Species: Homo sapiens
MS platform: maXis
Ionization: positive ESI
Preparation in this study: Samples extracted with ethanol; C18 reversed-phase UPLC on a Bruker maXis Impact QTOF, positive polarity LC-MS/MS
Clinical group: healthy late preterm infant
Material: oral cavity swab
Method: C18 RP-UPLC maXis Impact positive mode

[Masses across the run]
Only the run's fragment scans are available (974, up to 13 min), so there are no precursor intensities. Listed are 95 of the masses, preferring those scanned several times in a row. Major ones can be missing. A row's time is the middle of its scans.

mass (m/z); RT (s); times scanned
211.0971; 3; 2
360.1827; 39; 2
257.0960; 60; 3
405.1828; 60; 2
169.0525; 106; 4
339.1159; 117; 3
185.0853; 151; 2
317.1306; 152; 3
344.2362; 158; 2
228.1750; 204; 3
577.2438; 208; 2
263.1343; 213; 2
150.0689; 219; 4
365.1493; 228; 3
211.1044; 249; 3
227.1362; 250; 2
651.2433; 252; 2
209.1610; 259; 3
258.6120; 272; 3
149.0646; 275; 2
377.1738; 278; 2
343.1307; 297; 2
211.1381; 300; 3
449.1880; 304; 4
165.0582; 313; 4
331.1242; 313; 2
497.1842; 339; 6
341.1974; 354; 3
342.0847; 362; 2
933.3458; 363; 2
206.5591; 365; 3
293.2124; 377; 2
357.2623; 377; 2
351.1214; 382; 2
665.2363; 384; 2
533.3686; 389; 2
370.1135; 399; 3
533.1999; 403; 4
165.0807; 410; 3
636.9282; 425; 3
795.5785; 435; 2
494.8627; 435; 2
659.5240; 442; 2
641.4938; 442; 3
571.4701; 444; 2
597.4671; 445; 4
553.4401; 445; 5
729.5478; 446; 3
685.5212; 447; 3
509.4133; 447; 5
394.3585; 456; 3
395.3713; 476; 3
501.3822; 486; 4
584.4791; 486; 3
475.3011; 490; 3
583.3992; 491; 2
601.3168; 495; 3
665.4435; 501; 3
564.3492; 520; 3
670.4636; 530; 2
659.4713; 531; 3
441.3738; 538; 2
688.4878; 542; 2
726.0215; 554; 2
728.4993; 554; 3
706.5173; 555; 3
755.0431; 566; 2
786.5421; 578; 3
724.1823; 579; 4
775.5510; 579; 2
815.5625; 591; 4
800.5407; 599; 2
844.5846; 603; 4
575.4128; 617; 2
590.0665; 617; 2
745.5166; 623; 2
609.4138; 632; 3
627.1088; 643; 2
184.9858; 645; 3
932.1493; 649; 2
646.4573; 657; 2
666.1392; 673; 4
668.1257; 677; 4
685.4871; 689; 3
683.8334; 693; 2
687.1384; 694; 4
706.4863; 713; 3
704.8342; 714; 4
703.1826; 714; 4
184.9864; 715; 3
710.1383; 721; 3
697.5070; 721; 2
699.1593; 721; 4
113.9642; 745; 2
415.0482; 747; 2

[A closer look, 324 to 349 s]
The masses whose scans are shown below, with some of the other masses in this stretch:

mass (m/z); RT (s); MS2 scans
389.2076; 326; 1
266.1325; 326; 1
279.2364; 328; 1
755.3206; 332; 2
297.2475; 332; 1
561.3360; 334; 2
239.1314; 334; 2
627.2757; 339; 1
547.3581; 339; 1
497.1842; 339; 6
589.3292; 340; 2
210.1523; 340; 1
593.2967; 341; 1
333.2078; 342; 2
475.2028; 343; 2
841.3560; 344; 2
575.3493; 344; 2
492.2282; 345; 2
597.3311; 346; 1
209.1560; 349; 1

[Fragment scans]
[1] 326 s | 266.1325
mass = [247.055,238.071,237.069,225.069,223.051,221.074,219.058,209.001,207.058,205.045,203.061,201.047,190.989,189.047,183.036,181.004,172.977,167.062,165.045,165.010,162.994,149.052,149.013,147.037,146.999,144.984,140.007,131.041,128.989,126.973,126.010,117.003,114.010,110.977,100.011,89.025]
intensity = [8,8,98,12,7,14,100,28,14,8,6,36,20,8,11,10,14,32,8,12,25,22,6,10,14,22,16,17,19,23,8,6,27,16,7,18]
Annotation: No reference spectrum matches. No formula scored well. Precursor loses C2H7N to 221.074, C3H9N to 207.058.

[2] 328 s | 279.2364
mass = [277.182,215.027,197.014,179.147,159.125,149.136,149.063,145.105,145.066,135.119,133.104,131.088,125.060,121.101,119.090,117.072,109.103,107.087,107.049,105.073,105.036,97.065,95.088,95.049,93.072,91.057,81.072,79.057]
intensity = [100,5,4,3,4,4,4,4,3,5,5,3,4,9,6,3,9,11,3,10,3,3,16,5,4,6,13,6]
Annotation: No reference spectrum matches. No formula scored well. Fragments with one fitting formula: 109.103 C8H13+, 107.087 C8H11+.

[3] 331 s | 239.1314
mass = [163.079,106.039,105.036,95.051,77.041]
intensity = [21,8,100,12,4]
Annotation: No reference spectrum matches. Formula candidates: C10H23O4S+ 0.21.

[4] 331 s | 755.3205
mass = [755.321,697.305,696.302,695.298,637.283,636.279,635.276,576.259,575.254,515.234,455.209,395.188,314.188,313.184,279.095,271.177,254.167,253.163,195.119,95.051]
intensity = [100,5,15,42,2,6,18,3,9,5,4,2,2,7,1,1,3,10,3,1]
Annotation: Tentative composition C34H52NaO17+. Estimated probability 0.67.
Peak formulas, by exact mass:
- m/z 253.163 C11H25O6+
- m/z 195.119 C15H15+

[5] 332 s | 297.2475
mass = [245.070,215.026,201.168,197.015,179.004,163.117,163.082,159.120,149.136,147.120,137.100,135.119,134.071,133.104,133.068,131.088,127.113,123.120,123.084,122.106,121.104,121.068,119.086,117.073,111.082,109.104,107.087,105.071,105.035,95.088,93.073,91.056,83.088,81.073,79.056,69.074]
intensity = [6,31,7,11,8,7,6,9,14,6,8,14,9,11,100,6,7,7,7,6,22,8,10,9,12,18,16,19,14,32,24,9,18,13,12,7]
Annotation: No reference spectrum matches. No formula scored well. Fragments with one fitting formula: 79.056 C6H7+.

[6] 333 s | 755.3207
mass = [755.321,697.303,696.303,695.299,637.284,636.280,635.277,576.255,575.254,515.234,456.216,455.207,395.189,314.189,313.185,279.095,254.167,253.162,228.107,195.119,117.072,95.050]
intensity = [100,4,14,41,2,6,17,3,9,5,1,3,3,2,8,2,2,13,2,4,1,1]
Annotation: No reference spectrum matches. No formula scored well. Precursor loses C2H4O2 to 695.299, C6H12O6 to 575.254.

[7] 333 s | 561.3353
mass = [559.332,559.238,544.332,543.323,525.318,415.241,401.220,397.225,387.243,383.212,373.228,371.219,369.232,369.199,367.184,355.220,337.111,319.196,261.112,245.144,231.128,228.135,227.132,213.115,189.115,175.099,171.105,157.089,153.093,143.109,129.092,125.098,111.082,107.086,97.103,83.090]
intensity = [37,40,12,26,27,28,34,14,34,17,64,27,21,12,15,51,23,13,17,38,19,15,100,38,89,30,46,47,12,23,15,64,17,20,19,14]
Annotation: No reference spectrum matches. Formula candidates: C34H45N2O5+ 0.10. Precursor loses H2O to 543.323, 2 H2O to 525.318. Fragments with one fitting formula: 107.086 C8H11+, 97.103 C7H13+.

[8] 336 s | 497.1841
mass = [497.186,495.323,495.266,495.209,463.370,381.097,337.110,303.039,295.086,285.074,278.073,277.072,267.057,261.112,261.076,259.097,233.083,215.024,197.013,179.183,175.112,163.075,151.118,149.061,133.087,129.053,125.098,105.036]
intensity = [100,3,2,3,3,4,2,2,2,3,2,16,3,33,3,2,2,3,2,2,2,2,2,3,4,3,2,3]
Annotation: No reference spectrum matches. Formula candidates: C24H33O9S+ 0.14.

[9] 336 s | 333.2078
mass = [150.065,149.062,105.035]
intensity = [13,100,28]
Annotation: Tentative composition C20H29O4+. A better scan would help confirm this. Some main peaks are unassigned, so the spectrum may be mixed.

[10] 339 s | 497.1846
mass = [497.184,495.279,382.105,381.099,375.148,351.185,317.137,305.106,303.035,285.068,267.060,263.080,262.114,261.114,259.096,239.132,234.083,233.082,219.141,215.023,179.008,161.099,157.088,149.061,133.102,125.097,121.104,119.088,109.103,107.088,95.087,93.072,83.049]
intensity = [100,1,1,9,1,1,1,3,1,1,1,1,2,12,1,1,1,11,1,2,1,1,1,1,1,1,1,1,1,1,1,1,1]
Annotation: Tentative composition C25H30NaO9+. A better scan would help confirm this. Estimated probability 0.72.
Peak formulas, by exact mass:
- m/z 497.184 C25H30NaO9+ precursor
- m/z 381.099 C19H18NaO7+
- m/z 375.148 C20H23O7+
- m/z 351.185 C19H27O6+
- m/z 267.060 C14H12NaO4+
- m/z 261.114 C15H17O4+
- m/z 233.082 C13H13O4+
- m/z 219.141 C14H19O2+
- m/z 149.061 C9H9O2+
- m/z 133.102 C10H13+
- m/z 125.097 C8H13O+
- m/z 119.088 C9H11+
- m/z 109.103 C8H13+
- m/z 95.087 C7H11+

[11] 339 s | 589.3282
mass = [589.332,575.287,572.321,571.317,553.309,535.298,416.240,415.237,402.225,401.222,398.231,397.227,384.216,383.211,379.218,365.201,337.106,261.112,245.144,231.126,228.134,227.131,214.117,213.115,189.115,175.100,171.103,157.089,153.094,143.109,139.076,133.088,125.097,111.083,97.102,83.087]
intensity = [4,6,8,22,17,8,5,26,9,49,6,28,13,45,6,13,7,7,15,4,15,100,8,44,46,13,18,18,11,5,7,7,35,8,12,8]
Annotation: Tentative composition C29H49O12+. Another ion of the same compound would help confirm this. Estimated probability 0.81.
Peak formulas, by exact mass:
- m/z 571.317 C29H47O11+ (H2O lost)
- m/z 415.237 C21H35O8+
- m/z 401.222 C20H33O8+
- m/z 397.227 C21H33O7+
- m/z 383.211 C20H31O7+
- m/z 261.112 C15H17O4+
- m/z 213.115 C11H17O4+
- m/z 171.103 C9H15O3+
- m/z 143.109 C8H15O2+
- m/z 139.076 C8H11O2+
- m/z 133.088 C6H13O3+
- m/z 125.097 C8H13O+
- m/z 97.102 C7H13+
- m/z 83.087 C6H11+

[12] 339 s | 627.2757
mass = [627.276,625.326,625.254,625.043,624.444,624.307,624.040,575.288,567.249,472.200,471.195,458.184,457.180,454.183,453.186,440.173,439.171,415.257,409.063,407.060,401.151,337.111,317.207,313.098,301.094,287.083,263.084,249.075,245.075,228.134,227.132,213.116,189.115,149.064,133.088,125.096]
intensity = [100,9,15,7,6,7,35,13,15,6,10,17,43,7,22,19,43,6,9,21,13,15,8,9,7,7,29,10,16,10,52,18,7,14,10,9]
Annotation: Tentative composition C29H48KO12+. Another ion of the same compound would help confirm this. Estimated probability 0.68.
Peak formulas, by exact mass:
- m/z 627.276 C29H48KO12+ precursor
- m/z 471.195 C21H36KO9+
- m/z 457.180 C20H34KO9+
- m/z 453.186 C21H34KO8+
- m/z 439.171 C20H32KO8+
- m/z 407.060 C13H20KO12+
- m/z 301.094 C13H17O8+
- m/z 245.075 C16H14K+
- m/z 133.088 C6H13O3+
- m/z 125.096 C8H13O+

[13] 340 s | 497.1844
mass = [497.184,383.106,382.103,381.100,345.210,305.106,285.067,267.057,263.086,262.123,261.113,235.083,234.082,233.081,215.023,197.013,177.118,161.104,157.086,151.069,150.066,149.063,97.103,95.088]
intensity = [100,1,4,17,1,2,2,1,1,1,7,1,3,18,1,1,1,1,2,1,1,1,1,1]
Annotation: Ion C25H30NaO9+, likely [M+Na]+ of C25H30O9; structure open. Estimated probability 0.85. Likely class: Benzene and substituted derivatives. A better scan would help confirm this.
Peak formulas, by exact mass:
- m/z 497.184 C25H30NaO9+ precursor
- m/z 381.100 C19H18NaO7+
- m/z 261.113 C15H17O4+
- m/z 157.086 C8H13O3+

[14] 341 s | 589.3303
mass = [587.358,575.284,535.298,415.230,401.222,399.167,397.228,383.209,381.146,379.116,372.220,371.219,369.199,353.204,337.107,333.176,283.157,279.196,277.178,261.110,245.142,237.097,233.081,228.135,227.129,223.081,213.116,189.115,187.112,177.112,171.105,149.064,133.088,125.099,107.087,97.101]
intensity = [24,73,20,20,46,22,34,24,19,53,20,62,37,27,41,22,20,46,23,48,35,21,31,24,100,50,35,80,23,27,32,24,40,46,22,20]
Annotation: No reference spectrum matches. No formula scored well. Precursor loses 3 H2O to 535.298. Fragments with one fitting formula: 107.087 C8H11+, 97.101 C7H13+.

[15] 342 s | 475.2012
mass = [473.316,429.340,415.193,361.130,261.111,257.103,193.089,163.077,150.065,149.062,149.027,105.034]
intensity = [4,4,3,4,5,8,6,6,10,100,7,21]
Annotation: Elutes with scan 13, and together they fit one molecule, C25H30O9, as [M+Na]+ there and [M+H]+ here. The ion is then C25H31O9+.

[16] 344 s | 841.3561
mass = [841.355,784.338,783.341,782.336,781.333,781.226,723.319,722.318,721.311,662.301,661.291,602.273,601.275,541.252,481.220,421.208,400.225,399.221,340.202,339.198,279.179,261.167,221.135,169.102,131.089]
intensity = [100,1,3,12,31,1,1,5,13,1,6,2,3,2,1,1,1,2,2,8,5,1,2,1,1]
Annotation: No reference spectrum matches. No formula scored well. Precursor loses C2H4O2 to 781.333, C6H12O6 to 661.291.

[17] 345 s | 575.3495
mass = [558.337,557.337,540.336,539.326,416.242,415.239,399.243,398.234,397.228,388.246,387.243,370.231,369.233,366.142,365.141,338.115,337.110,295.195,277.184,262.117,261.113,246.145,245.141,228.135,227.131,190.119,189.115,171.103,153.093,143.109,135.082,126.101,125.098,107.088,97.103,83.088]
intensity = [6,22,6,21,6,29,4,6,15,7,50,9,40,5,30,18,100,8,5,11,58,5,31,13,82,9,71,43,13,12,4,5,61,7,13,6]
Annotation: Tentative composition C29H51O11+.
Peak formulas, by exact mass:
- m/z 557.337 C29H49O10+ (H2O lost)
- m/z 539.326 C29H47O9+ (2 H2O lost)
- m/z 399.243 C21H35O7+
- m/z 387.243 C20H35O7+
- m/z 365.141 C15H25O10+
- m/z 337.110 C13H21O10+
- m/z 261.113 C15H17O4+
- m/z 245.141 C12H21O5+
- m/z 171.103 C9H15O3+
- m/z 143.109 C8H15O2+
- m/z 135.082 C9H11O+
- m/z 125.098 C8H13O+
- m/z 97.103 C7H13+

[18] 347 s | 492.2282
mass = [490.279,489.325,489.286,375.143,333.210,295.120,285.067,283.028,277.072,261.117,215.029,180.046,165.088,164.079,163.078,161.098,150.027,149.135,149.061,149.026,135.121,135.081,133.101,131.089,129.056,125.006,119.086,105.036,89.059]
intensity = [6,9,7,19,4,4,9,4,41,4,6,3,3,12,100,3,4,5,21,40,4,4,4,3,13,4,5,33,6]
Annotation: Tentative composition C25H34NO9+. Another ion of the same compound would help confirm this.

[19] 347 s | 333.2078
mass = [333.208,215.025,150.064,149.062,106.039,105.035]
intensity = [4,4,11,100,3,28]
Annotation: Tentative composition C18H30NaO4+. Another ion of the same compound would help confirm this. Estimated probability 0.86.
Peak formulas, by exact mass:
- m/z 149.062 C9H9O2+
- m/z 105.035 C7H5O+

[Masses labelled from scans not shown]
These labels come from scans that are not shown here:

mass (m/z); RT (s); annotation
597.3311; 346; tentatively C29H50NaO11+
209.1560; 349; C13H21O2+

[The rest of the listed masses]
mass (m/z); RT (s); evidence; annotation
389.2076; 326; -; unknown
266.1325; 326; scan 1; unknown
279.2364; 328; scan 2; unknown
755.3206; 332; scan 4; tentatively C34H52NaO17+
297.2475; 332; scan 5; unknown
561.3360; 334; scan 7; unknown
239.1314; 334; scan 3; unknown
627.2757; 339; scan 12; tentatively C29H48KO12+
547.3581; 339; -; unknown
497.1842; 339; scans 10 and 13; probably C25H30O9 [M+Na]+
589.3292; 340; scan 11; tentatively C29H49O12+
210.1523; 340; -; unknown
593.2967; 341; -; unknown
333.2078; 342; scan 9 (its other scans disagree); tentatively C20H29O4+ (the spectrum may be mixed)
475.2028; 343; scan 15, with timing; probably [M+H]+ of the molecule that gives 497.1842 (C25H30O9)
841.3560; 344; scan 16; unknown
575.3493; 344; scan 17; tentatively C29H51O11+
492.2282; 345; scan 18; tentatively C25H34NO9+

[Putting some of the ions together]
- At 339 s, 2 masses probably come from one molecule, C25H30O9: 497.1842 [M+Na]+ and 475.2028 [M+H]+.